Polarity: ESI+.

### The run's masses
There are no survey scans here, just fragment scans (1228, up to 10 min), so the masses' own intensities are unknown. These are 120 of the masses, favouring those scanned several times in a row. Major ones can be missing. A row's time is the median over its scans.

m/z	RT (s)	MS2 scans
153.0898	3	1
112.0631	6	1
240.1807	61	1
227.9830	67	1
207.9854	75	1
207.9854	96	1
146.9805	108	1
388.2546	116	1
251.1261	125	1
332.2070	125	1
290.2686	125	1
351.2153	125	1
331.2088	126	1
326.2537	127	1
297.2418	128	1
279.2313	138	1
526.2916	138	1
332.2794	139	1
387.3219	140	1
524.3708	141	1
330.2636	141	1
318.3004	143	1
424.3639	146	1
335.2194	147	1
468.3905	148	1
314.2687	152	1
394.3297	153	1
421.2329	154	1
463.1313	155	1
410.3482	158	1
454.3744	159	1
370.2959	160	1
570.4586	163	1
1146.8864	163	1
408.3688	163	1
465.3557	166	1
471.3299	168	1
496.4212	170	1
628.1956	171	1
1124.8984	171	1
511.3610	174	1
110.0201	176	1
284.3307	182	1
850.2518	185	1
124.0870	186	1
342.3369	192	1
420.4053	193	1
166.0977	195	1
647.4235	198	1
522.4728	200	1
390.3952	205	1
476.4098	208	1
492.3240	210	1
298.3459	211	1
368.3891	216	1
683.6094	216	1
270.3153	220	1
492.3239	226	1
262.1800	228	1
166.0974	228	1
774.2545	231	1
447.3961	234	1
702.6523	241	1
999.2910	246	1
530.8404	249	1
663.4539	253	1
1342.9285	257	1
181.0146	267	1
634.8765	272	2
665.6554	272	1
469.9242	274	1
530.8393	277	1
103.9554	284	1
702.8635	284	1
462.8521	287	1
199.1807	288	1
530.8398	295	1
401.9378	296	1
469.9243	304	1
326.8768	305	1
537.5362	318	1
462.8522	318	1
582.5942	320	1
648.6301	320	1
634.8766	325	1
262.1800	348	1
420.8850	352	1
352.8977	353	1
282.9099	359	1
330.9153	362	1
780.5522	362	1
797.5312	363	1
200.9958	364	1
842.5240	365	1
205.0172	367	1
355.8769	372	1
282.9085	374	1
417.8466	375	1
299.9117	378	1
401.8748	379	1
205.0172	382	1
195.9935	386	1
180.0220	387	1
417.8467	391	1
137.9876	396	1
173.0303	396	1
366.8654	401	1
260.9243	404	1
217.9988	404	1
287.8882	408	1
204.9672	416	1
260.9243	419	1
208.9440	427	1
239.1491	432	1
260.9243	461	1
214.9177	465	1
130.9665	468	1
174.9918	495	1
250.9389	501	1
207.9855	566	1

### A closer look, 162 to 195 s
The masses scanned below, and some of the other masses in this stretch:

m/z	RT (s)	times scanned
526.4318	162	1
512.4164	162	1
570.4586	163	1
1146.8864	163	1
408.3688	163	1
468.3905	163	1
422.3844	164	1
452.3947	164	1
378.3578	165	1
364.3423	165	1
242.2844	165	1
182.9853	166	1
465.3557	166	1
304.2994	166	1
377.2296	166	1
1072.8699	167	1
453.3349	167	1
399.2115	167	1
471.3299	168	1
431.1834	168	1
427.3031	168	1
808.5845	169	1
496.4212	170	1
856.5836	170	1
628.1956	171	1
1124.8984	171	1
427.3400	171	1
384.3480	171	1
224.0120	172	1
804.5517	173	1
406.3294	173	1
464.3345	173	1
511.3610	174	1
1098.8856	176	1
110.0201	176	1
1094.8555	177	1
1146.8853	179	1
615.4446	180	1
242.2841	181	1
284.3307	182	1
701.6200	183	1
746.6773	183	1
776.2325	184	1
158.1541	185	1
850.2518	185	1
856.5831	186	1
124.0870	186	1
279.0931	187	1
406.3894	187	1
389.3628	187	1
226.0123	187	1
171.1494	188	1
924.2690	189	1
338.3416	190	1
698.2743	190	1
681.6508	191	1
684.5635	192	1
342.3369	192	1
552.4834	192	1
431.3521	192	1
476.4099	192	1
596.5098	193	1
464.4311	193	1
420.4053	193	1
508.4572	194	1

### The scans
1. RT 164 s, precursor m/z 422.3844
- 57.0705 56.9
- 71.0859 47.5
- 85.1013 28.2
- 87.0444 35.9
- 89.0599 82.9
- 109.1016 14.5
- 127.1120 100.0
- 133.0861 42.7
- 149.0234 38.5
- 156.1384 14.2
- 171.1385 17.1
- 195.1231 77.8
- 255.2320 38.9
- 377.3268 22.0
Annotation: Ion C23H52NO5+, likely [M+NH4]+ of C23H48O5; structure open.
Peaks: 57.0705 C4H9+ | 71.0859 C5H11+ | 85.1013 C6H13+ | 87.0444 C4H7O2+ | 109.1016 C8H13+ | 127.1120 C8H15O+ | 156.1384 C9H18NO+ | 171.1385 C10H19O2+ | 195.1231 C8H19O5+ | 377.3268 C21H45O5+

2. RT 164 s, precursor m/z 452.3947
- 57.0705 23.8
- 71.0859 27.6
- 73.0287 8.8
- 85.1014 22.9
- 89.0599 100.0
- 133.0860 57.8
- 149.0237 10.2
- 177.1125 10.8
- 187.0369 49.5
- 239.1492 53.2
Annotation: [M+NH4]+ of C24H50O6; a weak lead is CCCCCCCCCCCCCCOCCOCCOCCOCCOCCO or something close to it.
Peaks: 57.0705 C4H9+ | 71.0859 C5H11+ | 73.0287 C3H5O2+ | 85.1014 C6H13+ | 239.1492 C10H23O6+
Structure candidates for C24H50O6 [M+NH4]+, most likely first: CCCCCCCCCCCCCCOCCOCCOCCOCCOCCO (0.42) | something else (0.58)

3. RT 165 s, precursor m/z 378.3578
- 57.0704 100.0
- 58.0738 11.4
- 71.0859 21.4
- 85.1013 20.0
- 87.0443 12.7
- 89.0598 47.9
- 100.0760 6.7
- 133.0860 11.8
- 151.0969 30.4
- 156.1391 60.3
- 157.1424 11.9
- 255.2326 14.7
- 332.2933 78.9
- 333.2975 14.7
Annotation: Composition C21H48NO4+; not identified further. This scan alone may not settle the call.
Peaks: 57.0704 C4H9+ | 71.0859 C5H11+ | 85.1013 C6H13+ | 87.0443 C4H7O2+ | 151.0969 C6H15O4+ | 156.1391 C9H18NO+

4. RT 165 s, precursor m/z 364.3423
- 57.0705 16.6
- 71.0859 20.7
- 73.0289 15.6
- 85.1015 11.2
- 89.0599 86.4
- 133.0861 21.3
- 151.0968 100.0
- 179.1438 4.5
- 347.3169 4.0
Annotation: Ion C20H46NO4+, likely [M+NH4]+ of C20H42O4; structure open.
Peaks: 57.0705 C4H9+ | 71.0859 C5H11+ | 73.0289 C3H5O2+ | 85.1015 C6H13+ | 151.0968 C6H15O4+ | 179.1438 C12H19O+ | 347.3169 C20H43O4+
Structure candidates for C20H42O4 [M+NH4]+, most likely first: 2-[2-(2-tetradecoxyethoxy)ethoxy]ethanol, CCCCCCCCCCCCCCOCCOCCOCCO (0.55) | something else (0.45)

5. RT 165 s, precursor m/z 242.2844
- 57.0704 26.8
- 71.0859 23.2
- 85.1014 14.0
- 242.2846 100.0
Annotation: Composition C16H36N+; not identified further.
Peaks: 57.0704 C4H9+ | 71.0859 C5H11+ | 85.1014 C6H13+ | 242.2846 precursor

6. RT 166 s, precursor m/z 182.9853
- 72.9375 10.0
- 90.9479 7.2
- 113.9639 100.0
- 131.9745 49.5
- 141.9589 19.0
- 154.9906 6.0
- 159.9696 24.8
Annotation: Reads as inorganic or metal-containing ion.

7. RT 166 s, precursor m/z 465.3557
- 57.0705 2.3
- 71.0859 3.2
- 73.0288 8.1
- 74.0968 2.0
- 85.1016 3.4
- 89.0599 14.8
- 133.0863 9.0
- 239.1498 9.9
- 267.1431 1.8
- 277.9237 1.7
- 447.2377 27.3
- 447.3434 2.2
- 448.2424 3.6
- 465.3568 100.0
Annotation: No formula scored well. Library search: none.

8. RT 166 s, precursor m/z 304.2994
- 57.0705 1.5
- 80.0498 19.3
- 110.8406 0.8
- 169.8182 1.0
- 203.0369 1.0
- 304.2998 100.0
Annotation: Composition C21H38N+; not identified further. Class: Pyridines and derivatives.
Peaks: 57.0705 C4H9+ | 80.0498 C5H6N+ | 304.2998 precursor

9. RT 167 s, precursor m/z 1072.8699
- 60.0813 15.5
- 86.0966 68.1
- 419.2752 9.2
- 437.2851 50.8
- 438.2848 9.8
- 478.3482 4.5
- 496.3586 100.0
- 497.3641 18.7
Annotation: No formula scored well. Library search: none.

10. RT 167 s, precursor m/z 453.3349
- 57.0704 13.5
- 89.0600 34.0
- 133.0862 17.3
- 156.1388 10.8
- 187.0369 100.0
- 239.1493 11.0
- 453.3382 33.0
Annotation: No formula scored well. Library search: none.

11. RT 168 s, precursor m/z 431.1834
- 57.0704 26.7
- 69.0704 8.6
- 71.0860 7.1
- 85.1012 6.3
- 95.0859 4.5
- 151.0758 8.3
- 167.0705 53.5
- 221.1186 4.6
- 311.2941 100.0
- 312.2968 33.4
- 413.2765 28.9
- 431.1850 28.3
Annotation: No formula scored well. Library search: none.

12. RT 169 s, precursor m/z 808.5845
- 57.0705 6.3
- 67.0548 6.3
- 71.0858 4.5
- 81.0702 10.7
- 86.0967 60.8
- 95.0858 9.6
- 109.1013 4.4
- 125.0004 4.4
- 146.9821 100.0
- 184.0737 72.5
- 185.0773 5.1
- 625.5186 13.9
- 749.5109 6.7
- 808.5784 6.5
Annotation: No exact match. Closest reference: PC 34:1 ([M+Na]+ 782.5670), shifted by +26.0157 (+C2H2). (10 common, 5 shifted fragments) That gives C44H84NO8P ([M+Na]+). The formula is firmer than the structure.
Peaks: 71.0858 C5H11+ | 81.0702 C6H9+ | 86.0967 C5H12N+ | 95.0858 C7H11+ | 109.1013 C8H13+ | 146.9821 C2H5NaO4P+ | 749.5109 C41H75NaO8P+ | 808.5784 precursor

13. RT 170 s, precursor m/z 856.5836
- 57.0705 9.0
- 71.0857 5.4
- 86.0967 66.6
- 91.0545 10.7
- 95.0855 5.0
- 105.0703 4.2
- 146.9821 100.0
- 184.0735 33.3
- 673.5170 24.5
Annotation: Lipid PC 40:6 (C48H84NO8P, [M+Na]+); chains and positions are not fixed.
Peaks: 57.0705 C4H9+ | 71.0857 C5H11+ | 86.0967 C5H12N+ | 91.0545 C7H7+ | 95.0855 C7H11+ | 105.0703 C8H9+ | 146.9821 C2H5NaO4P+

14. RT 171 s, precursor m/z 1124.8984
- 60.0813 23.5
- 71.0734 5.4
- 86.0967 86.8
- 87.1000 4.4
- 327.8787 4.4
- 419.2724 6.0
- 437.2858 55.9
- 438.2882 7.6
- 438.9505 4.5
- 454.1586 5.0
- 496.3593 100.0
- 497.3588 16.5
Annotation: Ion formula probably C69H123NO8P+.
Peaks: 437.2858 C32H37O+ | 496.3593 C35H46NO+ | 497.3588 C25H54O7P+

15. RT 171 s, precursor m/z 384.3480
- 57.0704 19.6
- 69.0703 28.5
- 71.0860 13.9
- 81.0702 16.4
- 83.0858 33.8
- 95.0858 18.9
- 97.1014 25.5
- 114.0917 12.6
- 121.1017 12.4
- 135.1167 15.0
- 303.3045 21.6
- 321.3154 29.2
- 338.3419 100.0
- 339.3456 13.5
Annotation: Ion C23H46NO3+, likely [M+H]+ of C23H45NO3; structure open.
Peaks: 57.0704 C4H9+ | 69.0703 C5H9+ | 71.0860 C5H11+ | 81.0702 C6H9+ | 83.0858 C6H11+ | 95.0858 C7H11+ | 97.1014 C7H13+ | 114.0917 C6H12NO+ | 121.1017 C9H13+ | 135.1167 C10H15+ | 303.3045 C22H39+ | 321.3154 C22H41O+ | 338.3419 C22H44NO+

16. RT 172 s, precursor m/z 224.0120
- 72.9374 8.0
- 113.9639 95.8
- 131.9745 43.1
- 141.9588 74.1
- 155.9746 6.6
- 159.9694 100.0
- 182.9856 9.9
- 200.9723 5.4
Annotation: Reads as inorganic or metal-containing ion.

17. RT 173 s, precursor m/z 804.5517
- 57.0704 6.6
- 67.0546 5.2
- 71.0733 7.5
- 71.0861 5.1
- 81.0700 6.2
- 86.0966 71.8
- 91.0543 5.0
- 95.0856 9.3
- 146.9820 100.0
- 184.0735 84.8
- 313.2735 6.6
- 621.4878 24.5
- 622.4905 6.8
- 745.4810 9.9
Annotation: Ion C44H80NNaO8P+, likely [M+Na]+ of C44H80NO8P; structure open.
Peaks: 57.0704 C4H9+ | 67.0546 C5H7+ | 71.0861 C5H11+ | 81.0700 C6H9+ | 86.0966 C5H12N+ | 91.0543 C7H7+ | 95.0856 C7H11+ | 146.9820 C2H5NaO4P+ | 313.2735 C19H37O3+ | 745.4810 C41H71NaO8P+

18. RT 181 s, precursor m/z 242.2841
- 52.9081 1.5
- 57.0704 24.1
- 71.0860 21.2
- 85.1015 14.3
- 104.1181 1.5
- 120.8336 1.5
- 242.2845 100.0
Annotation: Composition C16H36N+; not identified further. Class: Organonitrogen compounds.
Peaks: 57.0704 C4H9+ | 71.0860 C5H11+ | 85.1015 C6H13+ | 242.2845 precursor

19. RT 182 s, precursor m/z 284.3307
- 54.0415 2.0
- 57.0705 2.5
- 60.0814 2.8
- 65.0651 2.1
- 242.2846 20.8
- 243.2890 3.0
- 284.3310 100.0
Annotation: Composition C19H42N+; not identified further. Class: Organonitrogen compounds.
Peaks: 57.0705 C4H9+ | 60.0814 C3H10N+ | 242.2846 C16H36N+ | 284.3310 precursor

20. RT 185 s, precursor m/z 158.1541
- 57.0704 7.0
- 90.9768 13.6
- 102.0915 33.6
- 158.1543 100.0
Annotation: Ion C9H20NO+, likely [M+H]+ of C9H19NO; structure open.
Peaks: 57.0704 C4H9+ | 102.0915 C5H12NO+ | 158.1543 precursor

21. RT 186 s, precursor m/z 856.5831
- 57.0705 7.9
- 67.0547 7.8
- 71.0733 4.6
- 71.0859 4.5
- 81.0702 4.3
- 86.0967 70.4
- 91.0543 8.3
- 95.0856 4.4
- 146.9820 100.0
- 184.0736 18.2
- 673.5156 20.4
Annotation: Lipid PC 40:6 (C48H84NO8P, [M+Na]+); chains and positions are not fixed.
Peaks: 57.0705 C4H9+ | 67.0547 C5H7+ | 71.0859 C5H11+ | 81.0702 C6H9+ | 86.0967 C5H12N+ | 91.0543 C7H7+ | 95.0856 C7H11+ | 146.9820 C2H5NaO4P+

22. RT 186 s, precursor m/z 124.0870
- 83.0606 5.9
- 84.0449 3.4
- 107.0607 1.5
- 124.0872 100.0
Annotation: Composition C6H10N3+; not identified further.
Peaks: 83.0606 C4H7N2+ | 107.0607 C6H7N2+ | 124.0872 precursor

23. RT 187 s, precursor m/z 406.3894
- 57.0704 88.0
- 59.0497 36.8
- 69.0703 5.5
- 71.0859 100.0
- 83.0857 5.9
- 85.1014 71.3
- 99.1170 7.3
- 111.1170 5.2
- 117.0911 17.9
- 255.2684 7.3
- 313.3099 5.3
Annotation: Ion C23H52NO4+, likely [M+NH4]+ of C23H48O4; structure open.
Peaks: 57.0704 C4H9+ | 59.0497 C3H7O+ | 69.0703 C5H9+ | 71.0859 C5H11+ | 83.0857 C6H11+ | 85.1014 C6H13+ | 99.1170 C7H15+ | 111.1170 C8H15+ | 117.0911 C6H13O2+ | 313.3099 C20H41O2+
Structure candidates for C23H48O4 [M+NH4]+, most likely first: CCCCCCCCCCCCCCOCC(C)OCC(C)OCC(C)O (0.48) | 2-[2-(2-tetradecoxypropoxy)propoxy]propan-1-ol, CCCCCCCCCCCCCCOC(C)COC(C)COC(C)CO (0.04) | something else (0.48)

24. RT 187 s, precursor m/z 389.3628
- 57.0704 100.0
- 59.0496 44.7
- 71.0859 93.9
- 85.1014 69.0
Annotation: Elutes with scan 23, and together they fit one molecule, C23H48O4, as [M+NH4]+ there and [M+H]+ here. So this ion is probably C23H49O4+.
Peaks: 57.0704 C4H9+ | 59.0496 C3H7O+ | 71.0859 C5H11+ | 85.1014 C6H13+
Structure candidates for C23H48O4 [M+H]+, most likely first: CCCCCCCCCCCCCCOCC(C)OCC(C)OCC(C)O (0.18) | 2-[2-(2-tetradecoxypropoxy)propoxy]propan-1-ol, CCCCCCCCCCCCCCOC(C)COC(C)COC(C)CO (0.06) | something else (0.76)

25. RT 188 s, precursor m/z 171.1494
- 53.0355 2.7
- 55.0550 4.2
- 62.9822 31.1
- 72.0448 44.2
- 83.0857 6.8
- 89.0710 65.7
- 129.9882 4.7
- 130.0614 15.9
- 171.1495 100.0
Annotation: Ion C9H19N2O+, likely [M+H]+ of C9H18N2O; structure open.
Peaks: 55.0550 C4H7+ | 72.0448 C3H6NO+ | 83.0857 C6H11+ | 89.0710 C3H9N2O+ | 171.1495 precursor
Structure candidates for C9H18N2O [M+H]+, most likely first: 3-Cyclohexyl-1,1-dimethylurea, CN(C)C(=O)NC1CCCCC1 (0.26) | something else (0.74)

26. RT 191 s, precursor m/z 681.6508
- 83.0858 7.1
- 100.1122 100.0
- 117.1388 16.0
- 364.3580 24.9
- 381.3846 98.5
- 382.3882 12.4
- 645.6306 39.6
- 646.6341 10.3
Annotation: Ion C42H85N2O4+, likely [M+H]+ of C42H84N2O4; structure open.
Peaks: 83.0858 C6H11+ | 100.1122 C6H14N+ | 117.1388 C6H17N2+ | 364.3580 C24H46NO+ | 381.3846 C24H49N2O+ | 645.6306 C42H81N2O2+

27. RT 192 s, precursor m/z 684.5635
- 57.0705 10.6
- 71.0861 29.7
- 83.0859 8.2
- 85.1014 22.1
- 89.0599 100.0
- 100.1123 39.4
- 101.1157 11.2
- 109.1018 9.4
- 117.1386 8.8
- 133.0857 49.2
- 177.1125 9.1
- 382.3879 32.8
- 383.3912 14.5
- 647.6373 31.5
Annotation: Composition C36H78NO10+; not identified further.
Peaks: 57.0705 C4H9+ | 71.0861 C5H11+ | 83.0859 C6H11+ | 85.1014 C6H13+ | 109.1018 C8H13+

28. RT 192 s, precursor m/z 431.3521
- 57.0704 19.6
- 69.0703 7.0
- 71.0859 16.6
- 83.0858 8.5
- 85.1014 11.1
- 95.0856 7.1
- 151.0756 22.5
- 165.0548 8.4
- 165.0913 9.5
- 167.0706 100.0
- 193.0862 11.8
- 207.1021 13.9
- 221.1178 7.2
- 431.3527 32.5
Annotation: Composition C28H47O3+; not identified further.
Peaks: 57.0704 C4H9+ | 69.0703 C5H9+ | 71.0859 C5H11+ | 83.0858 C6H11+ | 85.1014 C6H13+ | 95.0856 C7H11+ | 151.0756 C9H11O2+ | 165.0548 C9H9O3+ | 165.0913 C10H13O2+ | 167.0706 C9H11O3+ | 193.0862 C11H13O3+ | 207.1021 C12H15O3+ | 221.1178 C13H17O3+ | 431.3527 precursor

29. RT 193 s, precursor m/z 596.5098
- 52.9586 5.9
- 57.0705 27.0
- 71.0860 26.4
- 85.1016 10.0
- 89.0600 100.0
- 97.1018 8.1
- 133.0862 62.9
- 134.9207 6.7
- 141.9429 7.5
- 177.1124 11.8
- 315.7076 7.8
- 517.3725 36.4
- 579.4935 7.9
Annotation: Ion C32H70NO8+, likely [M+NH4]+ of C32H66O8; structure open.
Peaks: 57.0705 C4H9+ | 71.0860 C5H11+ | 85.1016 C6H13+ | 97.1018 C7H13+
Structure candidates for C32H66O8 [M+NH4]+, most likely first: CCCCCCCCCCCCCCCCCCOCCOCCOCCOCCOCCOCCOCCO (0.51) | something else (0.49)

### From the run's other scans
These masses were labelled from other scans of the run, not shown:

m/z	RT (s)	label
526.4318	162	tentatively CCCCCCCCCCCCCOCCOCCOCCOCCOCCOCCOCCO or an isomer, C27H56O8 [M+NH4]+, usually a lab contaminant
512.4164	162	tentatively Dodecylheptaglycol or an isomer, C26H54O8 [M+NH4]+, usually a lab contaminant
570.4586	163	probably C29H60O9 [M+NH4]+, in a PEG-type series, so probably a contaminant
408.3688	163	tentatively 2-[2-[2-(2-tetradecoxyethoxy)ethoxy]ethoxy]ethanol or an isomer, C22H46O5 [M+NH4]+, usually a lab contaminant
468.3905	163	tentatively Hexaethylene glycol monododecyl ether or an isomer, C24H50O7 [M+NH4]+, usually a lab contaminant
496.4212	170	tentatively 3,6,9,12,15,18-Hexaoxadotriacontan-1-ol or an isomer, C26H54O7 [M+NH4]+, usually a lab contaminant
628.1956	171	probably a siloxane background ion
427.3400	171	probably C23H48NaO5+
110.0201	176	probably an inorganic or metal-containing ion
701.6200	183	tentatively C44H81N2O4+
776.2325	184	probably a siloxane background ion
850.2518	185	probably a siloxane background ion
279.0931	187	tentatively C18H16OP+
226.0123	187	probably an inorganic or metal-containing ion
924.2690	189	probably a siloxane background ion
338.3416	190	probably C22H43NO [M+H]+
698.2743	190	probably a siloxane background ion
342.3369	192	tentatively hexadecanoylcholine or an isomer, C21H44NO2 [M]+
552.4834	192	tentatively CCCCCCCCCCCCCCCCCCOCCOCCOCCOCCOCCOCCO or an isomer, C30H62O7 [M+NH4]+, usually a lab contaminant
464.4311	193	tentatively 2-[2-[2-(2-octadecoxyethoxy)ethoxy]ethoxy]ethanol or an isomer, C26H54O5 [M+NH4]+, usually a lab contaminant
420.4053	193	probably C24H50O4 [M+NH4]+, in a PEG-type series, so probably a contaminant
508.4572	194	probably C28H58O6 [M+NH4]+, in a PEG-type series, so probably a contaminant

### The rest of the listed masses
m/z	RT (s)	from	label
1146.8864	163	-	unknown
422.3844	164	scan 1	probably C23H48O5 [M+NH4]+
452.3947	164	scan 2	tentatively CCCCCCCCCCCCCCOCCOCCOCCOCCOCCO or an isomer, C24H50O6 [M+NH4]+, usually a lab contaminant
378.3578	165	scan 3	probably C21H48NO4+
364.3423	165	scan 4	probably C20H42O4 [M+NH4]+
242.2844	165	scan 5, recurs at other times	C16H36N+ (perhaps background, or a peak's tail)
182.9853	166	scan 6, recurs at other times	probably an inorganic or metal-containing ion (perhaps background, or a peak's tail)
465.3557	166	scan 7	unknown
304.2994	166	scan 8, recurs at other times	C21H38N+ (perhaps background, or a peak's tail)
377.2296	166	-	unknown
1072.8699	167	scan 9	unknown
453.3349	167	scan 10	unknown
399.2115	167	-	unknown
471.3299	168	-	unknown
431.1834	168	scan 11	unknown
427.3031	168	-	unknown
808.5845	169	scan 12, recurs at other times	probably C44H84NO8P [M+Na]+ (perhaps background, or a peak's tail)
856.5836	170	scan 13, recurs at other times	PC 40:6, C48H84NO8P [M+Na]+ (perhaps background, or a peak's tail)
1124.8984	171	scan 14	tentatively C69H123NO8P+
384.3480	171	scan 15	probably C23H45NO3 [M+H]+
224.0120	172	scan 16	probably an inorganic or metal-containing ion
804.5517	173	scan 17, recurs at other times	probably C44H80NO8P [M+Na]+ (perhaps background, or a peak's tail)
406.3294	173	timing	probably [M+Na]+ of the molecule that gives 384.3480 (C23H45NO3)
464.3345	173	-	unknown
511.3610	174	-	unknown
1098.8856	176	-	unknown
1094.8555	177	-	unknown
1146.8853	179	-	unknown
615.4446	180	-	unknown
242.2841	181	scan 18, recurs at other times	C16H36N+ (perhaps background, or a peak's tail)
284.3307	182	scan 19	C19H42N+
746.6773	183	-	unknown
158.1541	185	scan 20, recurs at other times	probably C9H19NO [M+H]+ (perhaps background, or a peak's tail)
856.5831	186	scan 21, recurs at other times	PC 40:6, C48H84NO8P [M+Na]+ (perhaps background, or a peak's tail)
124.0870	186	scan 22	C6H10N3+
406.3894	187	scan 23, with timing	probably [M+NH4]+ of the molecule that gives 389.3628 (C23H48O4)
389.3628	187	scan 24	probably C23H48O4 [M+H]+
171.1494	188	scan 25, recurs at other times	probably C9H18N2O [M+H]+ (perhaps background, or a peak's tail)
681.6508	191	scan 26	probably C42H84N2O4 [M+H]+
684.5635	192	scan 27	C36H78NO10+
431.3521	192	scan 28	C28H47O3+
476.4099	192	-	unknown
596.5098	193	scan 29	probably C32H66O8 [M+NH4]+, in a PEG-type series, so probably a contaminant

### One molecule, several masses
- At 171 s, 2 masses probably come from one molecule, C23H45NO3: 384.3480 [M+H]+ and 406.3294 [M+Na]+.
- At 187 s, 2 masses probably come from one molecule, C23H48O4: 389.3628 [M+H]+ and 406.3894 [M+NH4]+.